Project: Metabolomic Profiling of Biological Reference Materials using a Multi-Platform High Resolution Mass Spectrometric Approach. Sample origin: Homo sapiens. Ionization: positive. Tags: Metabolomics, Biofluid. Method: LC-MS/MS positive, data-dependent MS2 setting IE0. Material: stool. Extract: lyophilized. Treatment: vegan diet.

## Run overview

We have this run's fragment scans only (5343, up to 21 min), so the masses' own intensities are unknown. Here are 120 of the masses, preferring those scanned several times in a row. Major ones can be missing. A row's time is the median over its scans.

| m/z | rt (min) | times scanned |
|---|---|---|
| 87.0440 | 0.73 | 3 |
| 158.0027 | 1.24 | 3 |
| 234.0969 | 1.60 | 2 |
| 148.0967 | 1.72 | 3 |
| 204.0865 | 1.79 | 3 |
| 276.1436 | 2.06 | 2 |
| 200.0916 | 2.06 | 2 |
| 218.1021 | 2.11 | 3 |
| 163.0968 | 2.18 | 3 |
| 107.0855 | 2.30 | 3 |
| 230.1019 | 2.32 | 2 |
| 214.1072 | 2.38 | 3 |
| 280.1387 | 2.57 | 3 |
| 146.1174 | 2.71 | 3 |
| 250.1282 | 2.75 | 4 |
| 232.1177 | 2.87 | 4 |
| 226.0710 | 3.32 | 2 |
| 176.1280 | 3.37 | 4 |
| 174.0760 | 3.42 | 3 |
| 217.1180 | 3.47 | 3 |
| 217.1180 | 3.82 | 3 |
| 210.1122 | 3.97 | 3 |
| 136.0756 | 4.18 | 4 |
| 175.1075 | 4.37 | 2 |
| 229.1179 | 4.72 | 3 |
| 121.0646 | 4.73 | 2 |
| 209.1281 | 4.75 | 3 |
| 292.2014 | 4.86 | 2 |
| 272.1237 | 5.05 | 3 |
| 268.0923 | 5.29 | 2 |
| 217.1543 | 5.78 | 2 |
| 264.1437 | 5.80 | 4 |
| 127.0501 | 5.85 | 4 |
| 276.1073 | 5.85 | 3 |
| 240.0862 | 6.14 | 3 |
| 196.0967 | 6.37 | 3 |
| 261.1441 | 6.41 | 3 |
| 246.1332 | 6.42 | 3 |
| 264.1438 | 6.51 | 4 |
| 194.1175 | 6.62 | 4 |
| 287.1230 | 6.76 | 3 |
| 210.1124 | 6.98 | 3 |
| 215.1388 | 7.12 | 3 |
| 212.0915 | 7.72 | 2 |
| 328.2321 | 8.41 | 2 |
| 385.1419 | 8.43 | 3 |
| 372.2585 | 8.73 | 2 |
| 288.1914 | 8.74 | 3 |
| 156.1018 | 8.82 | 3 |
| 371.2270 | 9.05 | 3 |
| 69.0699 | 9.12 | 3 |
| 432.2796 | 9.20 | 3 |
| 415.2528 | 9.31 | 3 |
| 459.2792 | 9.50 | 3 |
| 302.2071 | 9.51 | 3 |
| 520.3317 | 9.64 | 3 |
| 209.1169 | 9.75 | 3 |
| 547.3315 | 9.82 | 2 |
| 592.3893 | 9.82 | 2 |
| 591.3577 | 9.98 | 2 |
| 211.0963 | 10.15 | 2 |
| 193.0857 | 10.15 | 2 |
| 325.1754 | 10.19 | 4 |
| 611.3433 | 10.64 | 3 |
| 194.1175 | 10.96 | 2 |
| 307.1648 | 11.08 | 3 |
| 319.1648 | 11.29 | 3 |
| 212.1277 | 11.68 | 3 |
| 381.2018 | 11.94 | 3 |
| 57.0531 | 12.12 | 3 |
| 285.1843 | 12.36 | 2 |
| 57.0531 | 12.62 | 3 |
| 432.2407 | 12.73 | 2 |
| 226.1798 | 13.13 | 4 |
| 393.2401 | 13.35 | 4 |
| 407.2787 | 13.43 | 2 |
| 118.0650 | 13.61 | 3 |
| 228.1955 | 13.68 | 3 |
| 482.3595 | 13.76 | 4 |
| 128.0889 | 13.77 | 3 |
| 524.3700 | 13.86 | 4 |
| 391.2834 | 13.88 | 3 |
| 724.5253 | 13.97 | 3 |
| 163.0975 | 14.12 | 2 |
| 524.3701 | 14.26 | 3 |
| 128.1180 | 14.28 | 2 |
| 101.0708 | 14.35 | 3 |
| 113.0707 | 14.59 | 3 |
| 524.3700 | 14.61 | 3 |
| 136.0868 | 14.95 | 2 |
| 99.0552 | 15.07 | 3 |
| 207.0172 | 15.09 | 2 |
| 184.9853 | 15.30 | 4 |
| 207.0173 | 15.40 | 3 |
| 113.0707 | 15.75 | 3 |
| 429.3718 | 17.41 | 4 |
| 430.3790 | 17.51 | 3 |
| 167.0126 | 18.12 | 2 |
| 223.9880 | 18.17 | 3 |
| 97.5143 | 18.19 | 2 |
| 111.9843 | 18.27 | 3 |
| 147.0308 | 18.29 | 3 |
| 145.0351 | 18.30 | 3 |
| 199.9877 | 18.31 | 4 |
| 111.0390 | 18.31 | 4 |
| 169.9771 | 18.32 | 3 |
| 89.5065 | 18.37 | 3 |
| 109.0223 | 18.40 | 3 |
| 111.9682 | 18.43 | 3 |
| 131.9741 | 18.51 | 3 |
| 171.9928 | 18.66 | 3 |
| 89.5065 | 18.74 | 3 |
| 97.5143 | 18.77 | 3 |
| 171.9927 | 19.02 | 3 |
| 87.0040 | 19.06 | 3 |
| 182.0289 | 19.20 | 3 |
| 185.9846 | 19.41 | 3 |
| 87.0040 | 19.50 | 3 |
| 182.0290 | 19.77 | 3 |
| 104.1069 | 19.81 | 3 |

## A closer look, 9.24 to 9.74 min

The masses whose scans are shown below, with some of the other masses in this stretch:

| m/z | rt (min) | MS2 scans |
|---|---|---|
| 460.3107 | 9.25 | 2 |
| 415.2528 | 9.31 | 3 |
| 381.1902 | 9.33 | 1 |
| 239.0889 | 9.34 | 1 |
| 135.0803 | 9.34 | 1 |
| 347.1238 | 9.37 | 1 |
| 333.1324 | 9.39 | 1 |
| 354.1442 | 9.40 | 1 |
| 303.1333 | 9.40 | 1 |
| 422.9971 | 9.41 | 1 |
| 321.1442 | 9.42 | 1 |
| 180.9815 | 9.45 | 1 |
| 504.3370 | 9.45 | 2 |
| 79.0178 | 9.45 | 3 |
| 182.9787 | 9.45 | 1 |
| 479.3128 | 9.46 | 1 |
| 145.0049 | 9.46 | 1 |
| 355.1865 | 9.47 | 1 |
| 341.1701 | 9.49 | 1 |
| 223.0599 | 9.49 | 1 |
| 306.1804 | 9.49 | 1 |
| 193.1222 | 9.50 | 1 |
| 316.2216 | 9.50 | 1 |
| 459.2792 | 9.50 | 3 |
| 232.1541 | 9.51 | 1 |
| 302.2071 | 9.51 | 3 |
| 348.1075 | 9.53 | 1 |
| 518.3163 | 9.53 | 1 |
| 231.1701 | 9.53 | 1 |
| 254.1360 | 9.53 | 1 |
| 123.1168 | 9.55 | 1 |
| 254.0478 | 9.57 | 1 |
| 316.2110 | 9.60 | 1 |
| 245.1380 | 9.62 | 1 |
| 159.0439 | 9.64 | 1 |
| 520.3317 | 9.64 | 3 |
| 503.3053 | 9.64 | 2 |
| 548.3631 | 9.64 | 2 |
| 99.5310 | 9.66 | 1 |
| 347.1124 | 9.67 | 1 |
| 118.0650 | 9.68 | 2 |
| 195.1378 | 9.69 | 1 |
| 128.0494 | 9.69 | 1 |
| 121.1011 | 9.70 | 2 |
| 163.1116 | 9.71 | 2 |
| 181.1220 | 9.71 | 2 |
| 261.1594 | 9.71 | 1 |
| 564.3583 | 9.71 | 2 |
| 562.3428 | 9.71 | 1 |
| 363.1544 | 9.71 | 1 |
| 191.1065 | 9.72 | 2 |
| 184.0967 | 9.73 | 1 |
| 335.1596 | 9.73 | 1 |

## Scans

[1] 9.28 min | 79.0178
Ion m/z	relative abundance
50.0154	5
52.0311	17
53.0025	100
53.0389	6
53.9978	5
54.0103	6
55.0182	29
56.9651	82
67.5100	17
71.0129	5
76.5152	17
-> The ion is C5H3O+. This ion alone may not settle the call.

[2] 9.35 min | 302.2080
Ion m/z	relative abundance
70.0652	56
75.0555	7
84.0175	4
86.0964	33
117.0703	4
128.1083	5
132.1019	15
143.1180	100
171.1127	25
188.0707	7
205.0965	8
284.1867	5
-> Ion C14H28N3O4+, likely [M+H]+ of C14H27N3O4; structure open. (p = 0.95).
Peak formulas, by exact mass:
  70.0652 = C4H8N+
  75.0555 = C2H7N2O+
  86.0964 = C5H12N+
  117.0703 = C9H9+
  132.1019 = C6H14NO2+
  143.1180 = C7H15N2O+
  171.1127 = C8H15N2O2+
Possible structures for C14H27N3O4 [M+H]+ (probability):
  0.17 Gly-Ile-Ile, CCC(C)C(NC(=O)C(NC(=O)CN)C(C)CC)C(=O)O
  0.05 Gly-Leu-Ile, CCC(C)C(NC(=O)C(CC(C)C)NC(=O)CN)C(=O)O
  0.04 Gly-Ile-Leu, CCC(C)C(NC(=O)CN)C(=O)NC(CC(C)C)C(=O)O
  0.74 something else

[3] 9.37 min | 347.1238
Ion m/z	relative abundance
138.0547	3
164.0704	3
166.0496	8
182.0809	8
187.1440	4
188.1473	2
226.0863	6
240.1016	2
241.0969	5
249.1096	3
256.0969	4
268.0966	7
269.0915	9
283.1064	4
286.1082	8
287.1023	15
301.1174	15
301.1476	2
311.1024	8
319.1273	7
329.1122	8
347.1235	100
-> Ion C17H19N2O6+, likely [M+H]+ of C17H18N2O6; structure open. (p = 0.79).
Peak formulas, by exact mass:
  138.0547 = C7H8NO2+
  164.0704 = C9H10NO2+
  166.0496 = C8H8NO3+
  182.0809 = C9H12NO3+
  226.0863 = C14H12NO2+
  240.1016 = C15H14NO2+
  241.0969 = C14H13N2O2+
  256.0969 = C15H14NO3+
  268.0966 = C16H14NO3+
  269.0915 = C15H13N2O3+
  286.1082 = C16H16NO4+
  287.1023 = C15H15N2O4+
  301.1174 = C16H17N2O4+
  311.1024 = C17H15N2O4+
  329.1122 = C17H17N2O5+
  347.1235 = C17H19N2O6+ (precursor)

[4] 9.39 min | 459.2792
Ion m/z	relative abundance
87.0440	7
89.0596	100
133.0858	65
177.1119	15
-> The ion is C20H43O11+. (p = 0.99).
Peak formulas, by exact mass:
  87.0440 = C4H7O2+
  89.0596 = C4H9O2+
  133.0858 = C6H13O3+
  177.1119 = C8H17O4+

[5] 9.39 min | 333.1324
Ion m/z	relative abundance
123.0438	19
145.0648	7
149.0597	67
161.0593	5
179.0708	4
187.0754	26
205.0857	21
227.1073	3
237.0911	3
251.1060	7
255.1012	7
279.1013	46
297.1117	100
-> The ion is C18H21O6+. (p = 1.00).
Peak formulas, by exact mass:
  123.0438 = C7H7O2+
  145.0648 = C10H9O+
  149.0597 = C9H9O2+
  161.0593 = C10H9O2+
  187.0754 = C12H11O2+
  205.0857 = C12H13O3+
  251.1060 = C17H15O2+
  255.1012 = C16H15O3+
  279.1013 = C18H15O3+
  297.1117 = C18H17O4+

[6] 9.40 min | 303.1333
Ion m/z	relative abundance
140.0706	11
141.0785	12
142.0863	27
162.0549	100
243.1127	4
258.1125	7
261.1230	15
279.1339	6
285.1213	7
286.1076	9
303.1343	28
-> Ion C16H19N2O4+, likely [M+H]+ of C16H18N2O4; structure open. (p = 0.85).
Peak formulas, by exact mass:
  140.0706 = C7H10NO2+
  142.0863 = C7H12NO2+
  162.0549 = C9H8NO2+
  258.1125 = C15H16NO3+
  261.1230 = C14H17N2O3+
  286.1076 = C16H16NO4+
  303.1343 = C16H19N2O4+ (precursor)

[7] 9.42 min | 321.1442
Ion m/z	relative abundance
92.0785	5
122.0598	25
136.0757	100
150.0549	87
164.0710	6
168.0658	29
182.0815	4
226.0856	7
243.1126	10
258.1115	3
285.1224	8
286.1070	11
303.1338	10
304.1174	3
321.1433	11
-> Best ion formula, uncertain: C16H21N2O5+. (p = 0.56).
Peak formulas, by exact mass:
  122.0598 = C7H8NO+
  136.0757 = C8H10NO+
  150.0549 = C8H8NO2+
  164.0710 = C9H10NO2+
  168.0658 = C8H10NO3+
  226.0856 = C14H12NO2+
  243.1126 = C14H15N2O2+
  285.1224 = C16H17N2O3+
  286.1070 = C16H16NO4+
  303.1338 = C16H19N2O4+
  321.1433 = C16H21N2O5+ (precursor)
Possible structures for C16H20N2O5 [M+H]+ (probability):
  0.07 CC1=C(O)C(=CO)C(CO)=CN1Cc1cnc(C)c(O)c1CO
  0.04 Cc1ncc(Cc2nc(C)c(O)c(CO)c2CO)c(CO)c1O
  0.04 Cc1ncc(CO)c(Cc2nc(C)c(O)c(CO)c2CO)c1O
  0.03 CC1=C(O)C(=CO)C(CO)=CN1Cc1c(CO)cnc(C)c1O
  0.82 something else

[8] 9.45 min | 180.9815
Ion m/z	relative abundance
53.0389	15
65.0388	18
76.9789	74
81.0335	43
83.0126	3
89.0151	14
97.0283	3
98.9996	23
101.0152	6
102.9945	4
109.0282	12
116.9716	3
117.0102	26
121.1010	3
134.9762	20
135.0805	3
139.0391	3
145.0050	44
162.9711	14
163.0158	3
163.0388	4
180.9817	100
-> Best ion formula, uncertain: C6H7Cl2O2+. (p = 0.77).
Peak formulas, by exact mass:
  53.0389 = C4H5+
  65.0388 = C5H5+
  76.9789 = C2H2ClO+
  81.0335 = C5H5O+
  83.0126 = C4H3O2+
  89.0151 = C4H6Cl+
  98.9996 = C5H4Cl+
  101.0152 = C5H6Cl+
  102.9945 = C4H4ClO+
  117.0102 = C5H6ClO+
  134.9762 = C5H5Cl2+
  145.0050 = C6H6ClO2+
  162.9711 = C6H5Cl2O+
  180.9817 = C6H7Cl2O2+ (precursor)

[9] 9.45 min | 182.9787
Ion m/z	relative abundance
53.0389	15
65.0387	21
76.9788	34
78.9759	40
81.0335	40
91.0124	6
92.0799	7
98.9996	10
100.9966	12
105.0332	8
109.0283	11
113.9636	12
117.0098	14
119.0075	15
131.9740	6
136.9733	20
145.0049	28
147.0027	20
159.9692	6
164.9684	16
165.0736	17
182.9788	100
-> Best ion formula, uncertain: C6H7Cl2O2+. What was isolated is the M+2 isotope of that ion.

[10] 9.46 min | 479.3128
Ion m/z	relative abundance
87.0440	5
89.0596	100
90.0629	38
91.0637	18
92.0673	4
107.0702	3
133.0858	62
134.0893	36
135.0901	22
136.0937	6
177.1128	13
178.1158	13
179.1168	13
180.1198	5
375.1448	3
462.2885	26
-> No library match. No confident formula. Low-mass fragments fit 133.0858 C6H13O3+, 89.0596 C4H9O2+, 87.0440 C4H7O2+.

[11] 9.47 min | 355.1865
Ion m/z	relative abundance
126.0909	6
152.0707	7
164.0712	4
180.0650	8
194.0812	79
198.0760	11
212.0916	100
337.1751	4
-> Ion C17H27N2O6+; neutral C17H26N2O6, RDBE 6; structure open.
Peak formulas, by exact mass:
  126.0909 = C7H12NO+
  152.0707 = C8H10NO2+
  180.0650 = C9H10NO3+
  194.0812 = C10H12NO3+
  198.0760 = C9H12NO4+
  212.0916 = C10H14NO4+

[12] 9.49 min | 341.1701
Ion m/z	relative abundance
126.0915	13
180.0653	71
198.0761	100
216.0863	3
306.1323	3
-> The ion is C16H25N2O6+. (p = 0.99).
Peak formulas, by exact mass:
  126.0915 = C7H12NO+
  180.0653 = C9H10NO3+
  198.0761 = C9H12NO4+

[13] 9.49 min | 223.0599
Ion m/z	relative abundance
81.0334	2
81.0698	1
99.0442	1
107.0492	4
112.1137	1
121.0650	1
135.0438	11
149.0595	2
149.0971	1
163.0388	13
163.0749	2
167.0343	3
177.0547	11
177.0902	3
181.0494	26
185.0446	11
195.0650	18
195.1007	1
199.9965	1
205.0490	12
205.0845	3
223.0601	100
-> The ion is C11H11O5+. (p = 0.99).
Peak formulas, by exact mass:
  81.0334 = C5H5O+
  99.0442 = C5H7O2+
  107.0492 = C7H7O+
  121.0650 = C8H9O+
  135.0438 = C8H7O2+
  149.0595 = C9H9O2+
  163.0388 = C9H7O3+
  167.0343 = C8H7O4+
  177.0547 = C10H9O3+
  181.0494 = C9H9O4+
  185.0446 = C8H9O5+
  195.0650 = C10H11O4+
  205.0490 = C11H9O4+
  223.0601 = C11H11O5+ (precursor)
Possible structures for C11H12O6 [M+H-H2O]+ (probability):
  0.06 O=C(O)CCC(=O)c1ccc(CCC(=O)O)o1 (in silico)
  0.04 Csypyrone B2, CC(=O)c1c(O)cc(CCCC(=O)O)oc1=O
  0.90 something else

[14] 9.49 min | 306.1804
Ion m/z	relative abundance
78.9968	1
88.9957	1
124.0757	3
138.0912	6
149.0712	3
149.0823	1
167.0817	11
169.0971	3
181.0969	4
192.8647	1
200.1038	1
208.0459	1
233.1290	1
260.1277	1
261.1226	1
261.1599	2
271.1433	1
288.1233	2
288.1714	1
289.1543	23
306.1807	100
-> Best ion formula, uncertain: C16H24N3O3+. (p = 0.86).
Peak formulas, by exact mass:
  124.0757 = C7H10NO+
  138.0912 = C8H12NO+
  149.0712 = C8H9N2O+
  167.0817 = C8H11N2O2+
  169.0971 = C8H13N2O2+
  181.0969 = C9H13N2O2+
  200.1038 = C8H14N3O3+
  261.1599 = C15H21N2O2+
  271.1433 = C16H19N2O2+
  288.1714 = C16H22N3O2+
  289.1543 = C16H21N2O3+
  306.1807 = C16H24N3O3+ (precursor)

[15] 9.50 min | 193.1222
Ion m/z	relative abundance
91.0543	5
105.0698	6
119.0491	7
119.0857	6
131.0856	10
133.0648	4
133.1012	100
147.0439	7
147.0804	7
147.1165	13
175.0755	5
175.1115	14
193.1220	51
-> The ion is C12H17O2+. (p = 1.00).
Peak formulas, by exact mass:
  91.0543 = C7H7+
  105.0698 = C8H9+
  119.0491 = C8H7O+
  119.0857 = C9H11+
  131.0856 = C10H11+
  133.1012 = C10H13+
  147.0804 = C10H11O+
  147.1165 = C11H15+
  175.1115 = C12H15O+
  193.1220 = C12H17O2+ (precursor)

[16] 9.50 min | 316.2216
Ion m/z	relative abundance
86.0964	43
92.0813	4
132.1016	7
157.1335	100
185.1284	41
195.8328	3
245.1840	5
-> Ion C15H30N3O4+, likely [M+H]+ of C15H29N3O4; structure open. (p = 0.98).
Peak formulas, by exact mass:
  86.0964 = C5H12N+
  132.1016 = C6H14NO2+
  157.1335 = C8H17N2O+
  185.1284 = C9H17N2O2+
Possible structures for C15H29N3O4 [M+H]+ (probability):
  0.08 Ala-Ile-Ile, CCC(C)C(NC(=O)C(NC(=O)C(C)N)C(C)CC)C(=O)O
  0.06 Ala-Ile-Leu, CCC(C)C(NC(=O)C(C)N)C(=O)NC(CC(C)C)C(=O)O
  0.05 Ala-Leu-Ile, CCC(C)C(NC(=O)C(CC(C)C)NC(=O)C(C)N)C(=O)O
  0.03 Ala-Leu-Leu, CC(C)CC(NC(=O)C(CC(C)C)NC(=O)C(C)N)C(=O)O
  0.78 something else

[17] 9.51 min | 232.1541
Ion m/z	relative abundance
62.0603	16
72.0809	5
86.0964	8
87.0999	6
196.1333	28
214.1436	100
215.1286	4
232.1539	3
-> The ion is C11H22NO4+. (p = 1.00).
Peak formulas, by exact mass:
  62.0603 = C2H8NO+
  72.0809 = C4H10N+
  86.0964 = C5H12N+
  196.1333 = C11H18NO2+
  214.1436 = C11H20NO3+
  215.1286 = C11H19O4+
  232.1539 = C11H22NO4+ (precursor)

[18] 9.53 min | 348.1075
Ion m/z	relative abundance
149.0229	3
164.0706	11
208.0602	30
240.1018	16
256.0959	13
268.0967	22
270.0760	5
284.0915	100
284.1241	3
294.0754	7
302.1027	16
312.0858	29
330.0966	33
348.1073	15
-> Ion C17H18NO7+, likely [M+H]+ of C17H17NO7; structure open. (p = 0.96).
Peak formulas, by exact mass:
  164.0706 = C9H10NO2+
  208.0602 = C10H10NO4+
  240.1018 = C15H14NO2+
  256.0959 = C15H14NO3+
  268.0967 = C16H14NO3+
  270.0760 = C15H12NO4+
  284.0915 = C16H14NO4+
  294.0754 = C17H12NO4+
  302.1027 = C16H16NO5+
  312.0858 = C17H14NO5+
  330.0966 = C17H16NO6+
  348.1073 = C17H18NO7+ (precursor)

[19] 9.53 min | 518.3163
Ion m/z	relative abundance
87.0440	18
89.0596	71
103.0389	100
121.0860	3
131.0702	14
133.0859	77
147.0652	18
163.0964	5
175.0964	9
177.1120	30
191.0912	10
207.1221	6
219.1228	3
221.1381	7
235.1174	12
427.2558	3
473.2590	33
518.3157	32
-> Ion C22H48NO12+, likely [M+NH4]+ of C22H44O12; structure open. (p = 0.94).
Peak formulas, by exact mass:
  87.0440 = C4H7O2+
  89.0596 = C4H9O2+
  103.0389 = C4H7O3+
  131.0702 = C6H11O3+
  133.0859 = C6H13O3+
  147.0652 = C6H11O4+
  163.0964 = C7H15O4+
  175.0964 = C8H15O4+
  177.1120 = C8H17O4+
  191.0912 = C8H15O5+
  207.1221 = C9H19O5+
  221.1381 = C10H21O5+
  235.1174 = C10H19O6+
  473.2590 = C20H41O12+
  518.3157 = C22H48NO12+ (precursor)
Possible structures for C22H44O12 [M+NH4]+ (probability):
  0.20 CCOC(=O)COCCOCCOCCOCCOCCOCCOCCOCCOCCO (in silico)
  0.03 COC(=O)CCOCCOCCOCCOCCOCCOCCOCCOCCOCCO
  0.77 something else

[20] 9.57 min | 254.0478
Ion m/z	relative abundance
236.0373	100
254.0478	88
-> Best ion formula, uncertain: C11H12NO4S+. (p = 0.80).
Peak formulas, by exact mass:
  236.0373 = C11H10NO3S+
  254.0478 = C11H12NO4S+ (precursor)

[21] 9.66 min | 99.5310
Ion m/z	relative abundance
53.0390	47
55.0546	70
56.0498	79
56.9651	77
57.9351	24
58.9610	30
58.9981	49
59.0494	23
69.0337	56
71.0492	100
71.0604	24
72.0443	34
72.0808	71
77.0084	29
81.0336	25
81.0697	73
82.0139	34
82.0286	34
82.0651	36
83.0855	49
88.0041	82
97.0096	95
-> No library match. No confident formula.

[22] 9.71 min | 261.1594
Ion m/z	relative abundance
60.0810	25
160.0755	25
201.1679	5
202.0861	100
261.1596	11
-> Likely COC(=O)C(Cc1c[nH]c2ccccc12)[N+](C)(C)C (C15H21N2O2, [M]+). (p = 0.72). Likely class: Carboxylic acids and derivatives.
Peak formulas, by exact mass:
  60.0810 = C3H10N+ protonated trimethylamine
  160.0755 = C10H10NO+
  202.0861 = C12H12NO2+ (piece *C(Cc1c[nH]c2ccccc12)C(=O)OC)
  261.1596 = C15H21N2O2+ (precursor)
Possible structures for C15H21N2O2 [M]+ (probability):
  0.72 COC(=O)C(Cc1c[nH]c2ccccc12)[N+](C)(C)C
  0.28 something else

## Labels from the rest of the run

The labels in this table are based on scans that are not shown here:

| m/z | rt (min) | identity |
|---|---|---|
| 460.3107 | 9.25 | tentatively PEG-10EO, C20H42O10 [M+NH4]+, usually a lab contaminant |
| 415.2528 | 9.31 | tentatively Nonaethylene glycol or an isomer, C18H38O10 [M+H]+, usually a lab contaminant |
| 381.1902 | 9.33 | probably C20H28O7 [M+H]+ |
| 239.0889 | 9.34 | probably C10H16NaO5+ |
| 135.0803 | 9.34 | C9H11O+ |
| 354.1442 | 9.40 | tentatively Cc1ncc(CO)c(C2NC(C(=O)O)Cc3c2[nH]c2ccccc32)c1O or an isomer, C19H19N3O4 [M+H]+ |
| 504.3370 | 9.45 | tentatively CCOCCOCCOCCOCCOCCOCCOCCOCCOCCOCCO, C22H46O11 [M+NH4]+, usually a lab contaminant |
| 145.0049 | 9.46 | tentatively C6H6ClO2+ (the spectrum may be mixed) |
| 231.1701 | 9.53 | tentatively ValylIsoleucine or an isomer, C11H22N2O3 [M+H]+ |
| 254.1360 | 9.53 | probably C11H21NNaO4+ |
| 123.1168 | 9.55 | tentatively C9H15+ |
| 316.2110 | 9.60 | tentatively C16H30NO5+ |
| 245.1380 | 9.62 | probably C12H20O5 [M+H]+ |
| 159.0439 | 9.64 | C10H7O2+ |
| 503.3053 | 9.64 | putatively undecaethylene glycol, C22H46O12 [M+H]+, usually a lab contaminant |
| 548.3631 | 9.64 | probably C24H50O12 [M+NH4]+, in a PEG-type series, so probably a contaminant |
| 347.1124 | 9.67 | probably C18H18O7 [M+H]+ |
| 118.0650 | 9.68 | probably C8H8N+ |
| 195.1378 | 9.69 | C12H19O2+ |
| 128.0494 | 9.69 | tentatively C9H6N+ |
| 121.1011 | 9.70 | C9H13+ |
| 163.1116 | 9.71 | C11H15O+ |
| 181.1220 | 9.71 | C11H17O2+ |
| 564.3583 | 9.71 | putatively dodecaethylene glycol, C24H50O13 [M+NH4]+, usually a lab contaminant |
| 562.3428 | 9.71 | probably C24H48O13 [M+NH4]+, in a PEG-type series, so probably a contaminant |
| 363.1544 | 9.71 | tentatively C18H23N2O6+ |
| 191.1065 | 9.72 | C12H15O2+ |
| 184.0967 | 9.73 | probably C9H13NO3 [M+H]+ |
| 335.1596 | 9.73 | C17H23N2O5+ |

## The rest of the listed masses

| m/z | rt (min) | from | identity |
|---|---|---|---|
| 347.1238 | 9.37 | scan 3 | probably C17H18N2O6 [M+H]+ |
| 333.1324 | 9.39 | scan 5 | C18H21O6+ |
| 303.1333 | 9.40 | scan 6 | probably C16H18N2O4 [M+H]+ |
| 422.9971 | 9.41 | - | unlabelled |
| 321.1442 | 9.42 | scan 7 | tentatively C16H21N2O5+ |
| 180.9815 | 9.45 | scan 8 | tentatively C6H7Cl2O2+ |
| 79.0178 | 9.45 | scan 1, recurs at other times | probably C5H3O+ (perhaps background, or a peak's tail) |
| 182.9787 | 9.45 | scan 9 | perhaps an isotope peak of C6H7Cl2O2+ |
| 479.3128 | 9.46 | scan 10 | unlabelled |
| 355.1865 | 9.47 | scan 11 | C17H27N2O6+ |
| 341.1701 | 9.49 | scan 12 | C16H25N2O6+ |
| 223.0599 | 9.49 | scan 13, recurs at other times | C11H11O5+ (perhaps background, or a peak's tail) |
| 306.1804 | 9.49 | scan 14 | tentatively C16H24N3O3+ |
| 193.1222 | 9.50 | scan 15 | C12H17O2+ |
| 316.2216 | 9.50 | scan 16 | probably C15H29N3O4 [M+H]+ |
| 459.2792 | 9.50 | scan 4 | C20H43O11+, in a PEG-type series, so probably a contaminant |
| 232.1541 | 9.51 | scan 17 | C11H22NO4+ |
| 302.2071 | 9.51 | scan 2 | probably C14H27N3O4 [M+H]+ |
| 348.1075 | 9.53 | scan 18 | probably C17H17NO7 [M+H]+ |
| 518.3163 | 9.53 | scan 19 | probably C22H44O12 [M+NH4]+, in a PEG-type series, so probably a contaminant |
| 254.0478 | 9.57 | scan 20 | tentatively C11H12NO4S+ |
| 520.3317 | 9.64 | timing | probably [M+NH4]+ of the molecule that gives 503.3053 (putatively undecaethylene glycol), usually a lab contaminant |
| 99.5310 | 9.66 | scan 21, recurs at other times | unlabelled (perhaps background, or a peak's tail) |
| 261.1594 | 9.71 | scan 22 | likely COC(=O)C(Cc1c[nH]c2ccccc12)[N+](C)(C)C, C15H21N2O2 [M]+ |

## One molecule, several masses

- At 9.64 min, 2 masses probably come from one molecule, putatively undecaethylene glycol (C22H46O12), usually a lab contaminant: 503.3053 [M+H]+ and 520.3317 [M+NH4]+.